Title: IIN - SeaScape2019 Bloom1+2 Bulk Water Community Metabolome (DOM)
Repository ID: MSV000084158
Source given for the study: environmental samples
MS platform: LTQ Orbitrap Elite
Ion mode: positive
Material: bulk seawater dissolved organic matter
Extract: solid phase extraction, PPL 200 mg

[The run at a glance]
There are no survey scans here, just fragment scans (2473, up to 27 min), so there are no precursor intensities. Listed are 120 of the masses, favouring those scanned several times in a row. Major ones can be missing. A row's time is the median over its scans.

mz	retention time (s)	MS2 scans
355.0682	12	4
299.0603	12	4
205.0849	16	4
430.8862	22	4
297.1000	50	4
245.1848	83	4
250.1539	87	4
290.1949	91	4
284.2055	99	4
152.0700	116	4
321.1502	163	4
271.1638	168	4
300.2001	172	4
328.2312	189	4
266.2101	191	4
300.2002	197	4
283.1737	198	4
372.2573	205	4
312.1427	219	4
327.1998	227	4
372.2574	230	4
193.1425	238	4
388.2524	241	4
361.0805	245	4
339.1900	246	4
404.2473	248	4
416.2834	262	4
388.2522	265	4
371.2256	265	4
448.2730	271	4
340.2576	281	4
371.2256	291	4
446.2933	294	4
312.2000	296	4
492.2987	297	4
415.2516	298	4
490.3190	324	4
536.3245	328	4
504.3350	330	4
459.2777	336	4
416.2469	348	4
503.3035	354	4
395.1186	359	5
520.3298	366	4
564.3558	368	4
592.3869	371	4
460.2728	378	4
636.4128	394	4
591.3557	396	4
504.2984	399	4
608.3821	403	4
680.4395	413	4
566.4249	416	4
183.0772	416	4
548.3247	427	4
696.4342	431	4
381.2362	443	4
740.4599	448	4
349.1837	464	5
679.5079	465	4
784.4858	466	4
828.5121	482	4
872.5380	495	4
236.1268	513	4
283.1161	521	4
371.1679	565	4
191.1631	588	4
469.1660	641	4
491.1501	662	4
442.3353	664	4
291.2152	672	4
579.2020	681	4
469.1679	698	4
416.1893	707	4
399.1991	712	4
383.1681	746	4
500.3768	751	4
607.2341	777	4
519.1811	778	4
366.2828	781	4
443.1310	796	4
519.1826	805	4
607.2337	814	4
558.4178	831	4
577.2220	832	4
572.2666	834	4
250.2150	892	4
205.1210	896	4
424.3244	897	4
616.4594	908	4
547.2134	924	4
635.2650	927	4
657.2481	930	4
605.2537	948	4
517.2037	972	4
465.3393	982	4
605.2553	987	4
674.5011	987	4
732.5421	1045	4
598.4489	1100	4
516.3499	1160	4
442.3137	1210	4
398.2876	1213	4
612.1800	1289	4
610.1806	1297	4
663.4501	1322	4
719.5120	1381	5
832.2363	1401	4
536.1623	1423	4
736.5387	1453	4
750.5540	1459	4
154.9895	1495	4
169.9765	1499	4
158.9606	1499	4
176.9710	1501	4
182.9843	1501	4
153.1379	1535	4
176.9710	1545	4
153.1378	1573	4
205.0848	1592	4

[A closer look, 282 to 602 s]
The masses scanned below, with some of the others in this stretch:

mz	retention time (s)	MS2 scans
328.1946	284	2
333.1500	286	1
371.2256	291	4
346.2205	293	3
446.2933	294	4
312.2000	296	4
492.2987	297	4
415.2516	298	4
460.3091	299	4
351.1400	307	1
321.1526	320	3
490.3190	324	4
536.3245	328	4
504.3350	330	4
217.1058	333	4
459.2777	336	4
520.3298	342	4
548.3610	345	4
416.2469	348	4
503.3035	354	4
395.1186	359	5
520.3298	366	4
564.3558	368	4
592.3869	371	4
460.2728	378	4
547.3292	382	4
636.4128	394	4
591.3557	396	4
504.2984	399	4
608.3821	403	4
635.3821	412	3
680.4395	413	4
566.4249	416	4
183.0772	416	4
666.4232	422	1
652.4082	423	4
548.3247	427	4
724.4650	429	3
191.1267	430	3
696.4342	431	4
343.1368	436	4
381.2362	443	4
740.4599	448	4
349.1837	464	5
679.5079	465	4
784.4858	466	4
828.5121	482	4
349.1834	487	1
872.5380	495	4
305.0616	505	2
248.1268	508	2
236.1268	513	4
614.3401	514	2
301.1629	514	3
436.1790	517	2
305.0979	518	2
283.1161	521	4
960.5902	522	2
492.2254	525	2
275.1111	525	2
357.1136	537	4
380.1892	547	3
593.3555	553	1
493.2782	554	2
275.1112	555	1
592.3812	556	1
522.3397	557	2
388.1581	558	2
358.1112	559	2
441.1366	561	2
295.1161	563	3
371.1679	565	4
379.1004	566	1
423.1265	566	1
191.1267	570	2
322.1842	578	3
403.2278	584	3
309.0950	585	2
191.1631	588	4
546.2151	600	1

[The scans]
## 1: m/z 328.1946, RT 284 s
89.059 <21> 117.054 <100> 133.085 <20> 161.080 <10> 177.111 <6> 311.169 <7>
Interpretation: [M+NH4]+ of C13H26O8, probably COC(=O)COCCOCCOCCOCCOCCO.
Peaks:
  311.169 = C13H27O8+ loss of NH3
  177.111 = C8H17O4+ from *CCOCCOCCOCCO
  161.080 = C7H13O4+
  133.085 = C6H13O3+ from *CCOCCOCCO
  117.054 = C5H9O3+
  89.059 = C4H9O2+ from *CCOCCO
Possible structures for C13H26O8 [M+NH4]+ (probability):
  COC(=O)COCCOCCOCCOCCOCCO: 73%
  none of these: 27%

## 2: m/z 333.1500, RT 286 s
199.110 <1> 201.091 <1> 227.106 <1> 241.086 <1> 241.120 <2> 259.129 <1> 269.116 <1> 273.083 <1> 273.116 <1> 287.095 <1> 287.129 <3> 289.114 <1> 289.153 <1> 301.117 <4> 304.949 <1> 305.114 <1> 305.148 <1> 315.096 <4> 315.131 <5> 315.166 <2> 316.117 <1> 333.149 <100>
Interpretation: Appears at about the same time as scan 1, and together they fit one molecule, C13H26O8, as [M+NH4]+ there and [M+Na]+ here. That would make the ion C13H26NaO8+.

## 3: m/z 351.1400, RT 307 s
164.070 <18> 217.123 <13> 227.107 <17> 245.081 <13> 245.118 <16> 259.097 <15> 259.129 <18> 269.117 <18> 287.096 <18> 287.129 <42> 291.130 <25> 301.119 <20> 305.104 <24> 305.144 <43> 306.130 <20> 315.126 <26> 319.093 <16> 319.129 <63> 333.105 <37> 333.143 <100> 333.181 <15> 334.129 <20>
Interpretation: Unknown.

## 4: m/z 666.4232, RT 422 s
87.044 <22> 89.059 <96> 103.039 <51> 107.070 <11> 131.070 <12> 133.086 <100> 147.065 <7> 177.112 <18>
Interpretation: Likely formula C29H60O15 ([M+NH4]+, ion C29H64NO15+).
Peaks:
  177.112 = C8H17O4+
  147.065 = C6H11O4+
  133.086 = C6H13O3+
  131.070 = C6H11O3+
  107.070 = C4H11O3+
  103.039 = C4H7O3+
  89.059 = C4H9O2+
  87.044 = C4H7O2+
Possible structures for C29H60O15 [M+NH4]+ (probability):
  COCCOCCOCCOCCOCCOCCOCCOCCOCCOCCOCCOCCOCCOCCO: 16%
  OCCOCCOCCOCCOCCOCCOCCCOCCOCCOCCOCCOCCOCCOCCO (in silico): 6%
  none of these: 78%

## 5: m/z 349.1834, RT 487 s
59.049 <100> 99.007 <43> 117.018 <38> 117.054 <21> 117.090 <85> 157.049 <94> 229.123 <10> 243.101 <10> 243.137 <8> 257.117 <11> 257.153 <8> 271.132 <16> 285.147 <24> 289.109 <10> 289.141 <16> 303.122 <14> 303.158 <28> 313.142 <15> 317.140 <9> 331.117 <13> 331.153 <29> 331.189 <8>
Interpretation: Likely formula C16H28O8 ([M+H]+, ion C16H29O8+).
Peaks:
  157.049 = C7H9O4+
  117.090 = C6H13O2+
  117.054 = C5H9O3+
  117.018 = C4H5O4+
  99.007 = C4H3O3+
  59.049 = C3H7O+

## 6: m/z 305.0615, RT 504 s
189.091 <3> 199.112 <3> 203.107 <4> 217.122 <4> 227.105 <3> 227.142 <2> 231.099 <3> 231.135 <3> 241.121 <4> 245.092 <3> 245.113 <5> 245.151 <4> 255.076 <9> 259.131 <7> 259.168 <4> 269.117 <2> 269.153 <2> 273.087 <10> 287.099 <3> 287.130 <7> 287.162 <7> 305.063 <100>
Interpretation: Ion formula C13H14NaO7+; adduct and structure open. Another ion of the same compound would help confirm this.

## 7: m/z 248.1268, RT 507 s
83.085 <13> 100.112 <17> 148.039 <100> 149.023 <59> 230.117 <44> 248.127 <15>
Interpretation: [M+H]+ of C14H17NO3, probably 2-(cyclohexylcarbamoyl)benzoic acid, O=C(O)c1ccccc1C(=O)NC1CCCCC1.
Peaks:
  248.127 = C14H18NO3+ (precursor)
  230.117 = C14H16NO2+ loss of H2O
  149.023 = C8H5O3+ from *C(=O)c1ccccc1C(=O)O
  148.039 = C8H6NO2+
  100.112 = C6H14N+ from *NC1CCCCC1
  83.085 = C6H11+ from *C1CCCCC1
Possible structures for C14H17NO3 [M+H]+ (probability):
  2-(cyclohexylcarbamoyl)benzoic acid, O=C(O)c1ccccc1C(=O)NC1CCCCC1: 76%
  none of these: 24%

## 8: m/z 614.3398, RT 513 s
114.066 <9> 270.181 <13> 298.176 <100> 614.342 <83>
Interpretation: Small ions: 114.066 C4H8N3O+. Tentative formulas, best first: C33H48N3O8+, score 0.43.

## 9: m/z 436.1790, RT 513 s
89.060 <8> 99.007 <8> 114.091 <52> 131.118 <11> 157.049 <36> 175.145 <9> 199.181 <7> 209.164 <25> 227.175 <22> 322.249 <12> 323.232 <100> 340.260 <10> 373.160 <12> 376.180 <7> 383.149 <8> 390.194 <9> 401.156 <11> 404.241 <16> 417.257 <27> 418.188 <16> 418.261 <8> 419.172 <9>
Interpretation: Ion formula C18H30NO11+; adduct and structure open. This scan alone may not settle the call.

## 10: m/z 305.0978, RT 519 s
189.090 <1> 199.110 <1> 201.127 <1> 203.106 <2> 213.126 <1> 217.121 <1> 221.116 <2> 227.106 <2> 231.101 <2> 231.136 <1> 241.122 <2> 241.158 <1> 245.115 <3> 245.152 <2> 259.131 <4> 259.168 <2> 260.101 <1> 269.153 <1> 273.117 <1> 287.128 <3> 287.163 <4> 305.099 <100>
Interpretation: Ion formula C14H18NaO6+; adduct and structure open. Another ion of the same compound would help confirm this.

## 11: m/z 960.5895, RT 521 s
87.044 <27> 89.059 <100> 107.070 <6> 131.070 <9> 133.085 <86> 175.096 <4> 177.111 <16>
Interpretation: [M+NH4]+ of C42H86O22, probably OCCOCCOCCOCCOCCOCCOCCOCCOCCOCCOCCOCCOCCOCCOCCOCCOCCOCCOCCOCCOCCO.
Peaks:
  177.111 = C8H17O4+ from *CCOCCOCCOCCO
  175.096 = C8H15O4+
  133.085 = C6H13O3+ from *CCOCCOCCO
  131.070 = C6H11O3+
  107.070 = C4H11O3+ from *OCCOCCO
  89.059 = C4H9O2+ from *CCOCCO
  87.044 = C4H7O2+
Possible structures for C42H86O22 [M+NH4]+ (probability):
  OCCOCCOCCOCCOCCOCCOCCOCCOCCOCCOCCOCCOCCOCCOCCOCCOCCOCCOCCOCCOCCO: 77%
  none of these: 23%

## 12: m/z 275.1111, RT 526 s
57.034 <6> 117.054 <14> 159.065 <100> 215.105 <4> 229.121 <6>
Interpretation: Ion formula probably C12H19O7+.
Peaks:
  159.065 = C7H11O4+
  117.054 = C5H9O3+
  57.034 = C3H5O+
Possible structures for C12H18O7 [M+H]+ (probability):
  2,3-diacetyloxypropyl 4-oxopentanoate, CC(=O)CCC(=O)OCC(COC(C)=O)OC(C)=O: 9%
  CC(=O)CCC(=O)OC(COC(C)=O)COC(C)=O (in silico): 8%
  none of these: 83%

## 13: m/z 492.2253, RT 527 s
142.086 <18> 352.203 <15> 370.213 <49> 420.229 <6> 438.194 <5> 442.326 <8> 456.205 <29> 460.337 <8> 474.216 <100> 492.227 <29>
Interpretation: Losses from the precursor: H2O to 474.216, 2 H2O to 456.205. Small ions: 142.086 C7H12NO2+. Tentative formulas, best first: C29H35NO4P+, score 0.83; C24H40Cl2NO5+, score 0.09.

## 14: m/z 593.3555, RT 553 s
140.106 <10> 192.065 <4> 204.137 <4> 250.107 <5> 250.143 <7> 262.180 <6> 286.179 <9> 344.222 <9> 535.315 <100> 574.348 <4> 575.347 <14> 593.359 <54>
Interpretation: Precursor ion composition C35H49N2O6+; no structure assigned.
Peaks:
  593.359 = C35H49N2O6+ (precursor)
  575.347 = C35H47N2O5+ loss of H2O
  535.315 = C32H43N2O5+ loss of C3H6O
  344.222 = C21H30NO3+
  286.179 = C18H24NO2+
  262.180 = C16H24NO2+
  250.143 = C14H20NO3+
  250.107 = C13H16NO4+
  204.137 = C13H18NO+
  192.065 = C10H10NO3+
  140.106 = C8H14NO+

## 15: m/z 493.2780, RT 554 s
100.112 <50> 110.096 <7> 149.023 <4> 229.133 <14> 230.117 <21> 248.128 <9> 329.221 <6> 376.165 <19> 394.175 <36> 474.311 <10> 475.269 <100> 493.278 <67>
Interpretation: Likely formula C28H36N4O4 ([M+H]+, ion C28H37N4O4+).
Peaks:
  493.278 = C28H37N4O4+ (precursor)
  475.269 = C28H35N4O3+ loss of H2O
  394.175 = C22H24N3O4+ loss of C6H13N
  376.165 = C22H22N3O3+
  329.221 = C20H29N2O2+
  248.128 = C14H18NO3+
  230.117 = C14H16NO2+
  229.133 = C14H17N2O+
  149.023 = C8H5O3+
  110.096 = C7H12N+
  100.112 = C6H14N+
Possible structures for C28H36N4O4 [M+H]+ (probability):
  O=C1NCCCCCCNC(=O)c2cccc(c2)C(=O)NCCCCCCNC(=O)c2cccc1c2: 15%
  O=C1NCCCCCCNC(=O)c2ccc(cc2)C(=O)NCCCCCCNC(=O)c2ccc1cc2: 6%
  none of these: 79%

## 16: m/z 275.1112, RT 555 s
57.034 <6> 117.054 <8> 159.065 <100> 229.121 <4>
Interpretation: Ion formula probably C12H19O7+.
Peaks:
  159.065 = C7H11O4+
  117.054 = C5H9O3+
  57.034 = C3H5O+
Possible structures for C12H18O7 [M+H]+ (probability):
  2,3-diacetyloxypropyl 4-oxopentanoate, CC(=O)CCC(=O)OCC(COC(C)=O)OC(C)=O: 9%
  CC(=O)CCC(=O)OC(COC(C)=O)COC(C)=O (in silico): 8%
  none of these: 83%

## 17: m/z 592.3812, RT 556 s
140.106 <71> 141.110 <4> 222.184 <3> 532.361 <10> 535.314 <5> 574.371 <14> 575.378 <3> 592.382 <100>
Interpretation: Ion formula C33H54NO8+; adduct and structure open.
Peaks:
  592.382 = C33H54NO8+ (precursor)
  574.371 = C33H52NO7+ loss of H2O
  532.361 = C31H50NO6+ loss of C2H4O2
  222.184 = C14H24NO+
  140.106 = C8H14NO+

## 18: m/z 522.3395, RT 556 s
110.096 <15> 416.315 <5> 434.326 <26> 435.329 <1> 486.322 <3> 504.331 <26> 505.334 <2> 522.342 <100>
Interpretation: Ion formula probably C29H48NO7+.
Peaks:
  522.342 = C29H48NO7+ (precursor)
  504.331 = C29H46NO6+ loss of H2O
  434.326 = C26H44NO4+ loss of C3H4O3
  416.315 = C26H42NO3+
  110.096 = C7H12N+

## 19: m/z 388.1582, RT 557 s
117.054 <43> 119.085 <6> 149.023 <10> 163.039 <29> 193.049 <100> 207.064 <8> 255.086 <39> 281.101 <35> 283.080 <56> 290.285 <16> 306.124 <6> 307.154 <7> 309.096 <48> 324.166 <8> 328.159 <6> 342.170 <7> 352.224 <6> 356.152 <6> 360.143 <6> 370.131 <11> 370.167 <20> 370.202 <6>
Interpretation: Likely formula C17H22O9 ([M+NH4]+, ion C17H26NO9+). Likely class: Benzene and substituted derivatives.
Peaks:
  309.096 = C15H17O7+
  283.080 = C13H15O7+
  281.101 = C14H17O6+
  255.086 = C12H15O6+
  207.064 = C11H11O4+
  193.049 = C10H9O4+
  163.039 = C9H7O3+
  149.023 = C8H5O3+
  119.085 = C9H11+
  117.054 = C5H9O3+

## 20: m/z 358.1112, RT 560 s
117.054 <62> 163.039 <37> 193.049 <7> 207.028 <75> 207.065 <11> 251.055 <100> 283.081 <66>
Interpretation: Likely formula C15H16O9 ([M+NH4]+, ion C15H20NO9+). Likely class: Benzene and substituted derivatives.
Peaks:
  283.081 = C13H15O7+ loss of C2H5NO2
  251.055 = C12H11O6+
  207.065 = C11H11O4+
  207.028 = C10H7O5+
  193.049 = C10H9O4+
  163.039 = C9H7O3+
  117.054 = C5H9O3+

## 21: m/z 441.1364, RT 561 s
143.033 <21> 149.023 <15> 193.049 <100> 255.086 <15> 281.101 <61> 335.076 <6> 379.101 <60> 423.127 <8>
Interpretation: Ion formula C20H25O11+; adduct and structure open.
Peaks:
  423.127 = C20H23O10+ loss of H2O
  379.101 = C18H19O9+ loss of C2H6O2
  335.076 = C16H15O8+
  281.101 = C14H17O6+
  255.086 = C12H15O6+
  193.049 = C10H9O4+
  149.023 = C8H5O3+
  143.033 = C6H7O4+

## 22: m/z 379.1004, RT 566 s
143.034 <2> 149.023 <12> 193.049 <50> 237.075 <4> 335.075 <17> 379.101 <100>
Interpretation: Ion formula probably C18H19O9+.
Peaks:
  379.101 = C18H19O9+ (precursor)
  335.075 = C16H15O8+ loss of C2H4O
  237.075 = C12H13O5+
  193.049 = C10H9O4+
  149.023 = C8H5O3+
  143.034 = C6H7O4+

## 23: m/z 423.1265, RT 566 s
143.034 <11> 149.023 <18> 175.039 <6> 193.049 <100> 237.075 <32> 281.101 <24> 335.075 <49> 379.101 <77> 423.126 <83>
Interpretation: Ion formula probably C20H23O10+.
Peaks:
  423.126 = C20H23O10+ (precursor)
  379.101 = C18H19O9+ loss of C2H4O
  335.075 = C16H15O8+ loss of C4H8O2
  281.101 = C14H17O6+
  237.075 = C12H13O5+
  193.049 = C10H9O4+
  175.039 = C10H7O3+
  149.023 = C8H5O3+
  143.034 = C6H7O4+

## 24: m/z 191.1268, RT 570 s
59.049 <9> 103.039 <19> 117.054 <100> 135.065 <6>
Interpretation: Likely formula C9H18O4 ([M+H]+, ion C9H19O4+).
Peaks:
  135.065 = C5H11O4+ loss of C4H8
  117.054 = C5H9O3+ loss of C4H10O
  103.039 = C4H7O3+ loss of C5H12O
  59.049 = C3H7O+

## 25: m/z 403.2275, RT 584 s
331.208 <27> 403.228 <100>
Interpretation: Likely formula C18H36O8 ([M+Na]+, ion C18H36NaO8+). Likely class: Carboxylic acids and derivatives.
Peaks:
  403.228 = C18H36NaO8+ (precursor)
  331.208 = C15H32NaO6+ loss of C3H4O2

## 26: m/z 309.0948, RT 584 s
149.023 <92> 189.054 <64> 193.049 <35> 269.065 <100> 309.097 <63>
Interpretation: Ion formula C15H17O7+; adduct and structure open.
Peaks:
  309.097 = C15H17O7+ (precursor)
  269.065 = C12H13O7+ loss of C3H4
  193.049 = C10H9O4+
  189.054 = C11H9O3+
  149.023 = C8H5O3+

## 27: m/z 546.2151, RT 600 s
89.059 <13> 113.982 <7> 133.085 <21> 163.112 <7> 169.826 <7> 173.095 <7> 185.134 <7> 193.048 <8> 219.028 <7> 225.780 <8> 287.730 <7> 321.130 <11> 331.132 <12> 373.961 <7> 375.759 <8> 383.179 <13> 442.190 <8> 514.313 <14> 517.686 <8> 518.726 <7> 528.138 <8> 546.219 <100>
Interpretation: Ion formula probably C24H36NO13+. Another ion of the same compound would help confirm this.

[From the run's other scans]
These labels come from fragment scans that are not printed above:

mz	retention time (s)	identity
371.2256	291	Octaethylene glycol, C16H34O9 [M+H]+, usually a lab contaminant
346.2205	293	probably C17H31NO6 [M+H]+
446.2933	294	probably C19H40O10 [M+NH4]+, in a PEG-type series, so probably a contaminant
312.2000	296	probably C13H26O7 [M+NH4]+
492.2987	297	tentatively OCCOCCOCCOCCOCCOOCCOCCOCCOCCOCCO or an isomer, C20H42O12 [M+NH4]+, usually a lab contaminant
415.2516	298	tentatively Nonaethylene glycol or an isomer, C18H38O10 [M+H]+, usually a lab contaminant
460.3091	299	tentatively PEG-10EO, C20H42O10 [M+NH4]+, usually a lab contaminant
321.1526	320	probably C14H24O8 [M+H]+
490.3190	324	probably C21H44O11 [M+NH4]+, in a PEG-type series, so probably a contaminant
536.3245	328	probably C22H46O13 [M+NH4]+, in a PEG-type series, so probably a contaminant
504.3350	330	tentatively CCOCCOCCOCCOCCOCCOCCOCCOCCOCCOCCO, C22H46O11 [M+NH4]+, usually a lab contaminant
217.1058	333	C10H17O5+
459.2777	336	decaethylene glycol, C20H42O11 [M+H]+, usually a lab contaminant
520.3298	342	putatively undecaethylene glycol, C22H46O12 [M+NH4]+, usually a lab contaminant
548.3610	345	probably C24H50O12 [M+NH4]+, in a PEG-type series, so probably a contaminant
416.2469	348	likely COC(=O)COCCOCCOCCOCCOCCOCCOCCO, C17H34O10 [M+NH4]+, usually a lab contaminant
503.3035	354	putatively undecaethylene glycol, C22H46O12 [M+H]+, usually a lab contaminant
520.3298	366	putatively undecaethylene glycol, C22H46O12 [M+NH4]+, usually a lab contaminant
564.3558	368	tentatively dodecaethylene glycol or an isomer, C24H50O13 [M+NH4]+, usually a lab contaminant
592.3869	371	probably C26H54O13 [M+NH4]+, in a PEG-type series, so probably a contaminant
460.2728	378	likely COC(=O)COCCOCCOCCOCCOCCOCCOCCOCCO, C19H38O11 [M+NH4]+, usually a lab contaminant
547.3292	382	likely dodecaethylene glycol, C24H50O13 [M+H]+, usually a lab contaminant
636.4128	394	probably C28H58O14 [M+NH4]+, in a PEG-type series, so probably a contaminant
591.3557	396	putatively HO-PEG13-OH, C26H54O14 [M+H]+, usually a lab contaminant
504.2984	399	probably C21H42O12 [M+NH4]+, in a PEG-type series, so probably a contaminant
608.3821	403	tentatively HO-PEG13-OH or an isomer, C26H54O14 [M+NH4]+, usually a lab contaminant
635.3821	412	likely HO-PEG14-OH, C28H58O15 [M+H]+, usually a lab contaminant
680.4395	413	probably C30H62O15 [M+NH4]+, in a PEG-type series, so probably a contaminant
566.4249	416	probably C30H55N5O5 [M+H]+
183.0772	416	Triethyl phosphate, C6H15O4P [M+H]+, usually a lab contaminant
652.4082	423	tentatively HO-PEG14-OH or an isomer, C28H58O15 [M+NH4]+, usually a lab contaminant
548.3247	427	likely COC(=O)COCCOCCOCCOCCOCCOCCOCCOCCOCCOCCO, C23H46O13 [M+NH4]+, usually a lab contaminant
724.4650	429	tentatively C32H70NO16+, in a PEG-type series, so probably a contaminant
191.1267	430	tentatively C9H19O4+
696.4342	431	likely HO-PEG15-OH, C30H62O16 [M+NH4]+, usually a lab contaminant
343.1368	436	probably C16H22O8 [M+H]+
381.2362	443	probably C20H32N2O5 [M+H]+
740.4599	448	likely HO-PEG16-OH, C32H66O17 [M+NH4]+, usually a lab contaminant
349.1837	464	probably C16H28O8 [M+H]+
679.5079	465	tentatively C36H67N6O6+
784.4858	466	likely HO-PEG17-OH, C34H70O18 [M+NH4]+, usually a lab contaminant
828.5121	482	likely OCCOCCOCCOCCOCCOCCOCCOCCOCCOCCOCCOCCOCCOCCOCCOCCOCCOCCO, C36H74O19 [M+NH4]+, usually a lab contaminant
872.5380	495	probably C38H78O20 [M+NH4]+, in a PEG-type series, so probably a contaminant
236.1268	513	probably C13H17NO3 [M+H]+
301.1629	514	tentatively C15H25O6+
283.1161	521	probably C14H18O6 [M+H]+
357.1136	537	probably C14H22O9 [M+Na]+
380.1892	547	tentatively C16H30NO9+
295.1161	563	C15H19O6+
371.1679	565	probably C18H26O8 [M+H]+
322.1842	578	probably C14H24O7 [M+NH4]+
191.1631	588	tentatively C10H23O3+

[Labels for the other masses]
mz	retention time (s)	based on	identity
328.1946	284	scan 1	likely COC(=O)COCCOCCOCCOCCOCCO, C13H26O8 [M+NH4]+, usually a lab contaminant
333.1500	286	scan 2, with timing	probably [M+Na]+ of the molecule that gives 328.1946 (likely COC(=O)COCCOCCOCCOCCOCCO), usually a lab contaminant
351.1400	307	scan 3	unassigned
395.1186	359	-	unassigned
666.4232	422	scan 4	probably C29H60O15 [M+NH4]+, in a PEG-type series, so probably a contaminant
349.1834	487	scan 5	probably C16H28O8 [M+H]+
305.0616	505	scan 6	probably C13H14NaO7+
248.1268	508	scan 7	likely 2-(cyclohexylcarbamoyl)benzoic acid, C14H17NO3 [M+H]+
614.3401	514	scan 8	unassigned
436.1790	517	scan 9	probably C18H30NO11+
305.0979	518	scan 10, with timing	probably [M+Na]+ of the molecule that gives 283.1161 (C14H18O6)
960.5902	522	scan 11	likely OCCOCCOCCOCCOCCOCCOCCOCCOCCOCCOCCOCCOCCOCCOCCOCCOCCOCCOCCOCCOCCO, C42H86O22 [M+NH4]+, usually a lab contaminant
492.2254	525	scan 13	unassigned
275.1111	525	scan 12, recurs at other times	tentatively C12H19O7+ (perhaps background, or a peak's tail)
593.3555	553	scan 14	C35H49N2O6+
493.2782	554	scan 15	probably C28H36N4O4 [M+H]+
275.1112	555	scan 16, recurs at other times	tentatively C12H19O7+ (perhaps background, or a peak's tail)
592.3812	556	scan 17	C33H54NO8+
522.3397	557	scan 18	tentatively C29H48NO7+
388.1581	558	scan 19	probably C17H22O9 [M+NH4]+
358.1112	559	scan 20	probably C15H16O9 [M+NH4]+
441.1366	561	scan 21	C20H25O11+
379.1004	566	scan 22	tentatively C18H19O9+
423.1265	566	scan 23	tentatively C20H23O10+
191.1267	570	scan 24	probably C9H18O4 [M+H]+
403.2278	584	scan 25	probably C18H36O8 [M+Na]+
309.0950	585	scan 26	C15H17O7+
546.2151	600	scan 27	tentatively C24H36NO13+

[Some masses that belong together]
- At 284 s, 2 masses probably come from one molecule, likely COC(=O)COCCOCCOCCOCCOCCO (C13H26O8), usually a lab contaminant: 328.1946 [M+NH4]+ and 333.1500 [M+Na]+.
- At 521 s, 2 masses probably come from one molecule, C14H18O6: 283.1161 [M+H]+ and 305.0979 [M+Na]+.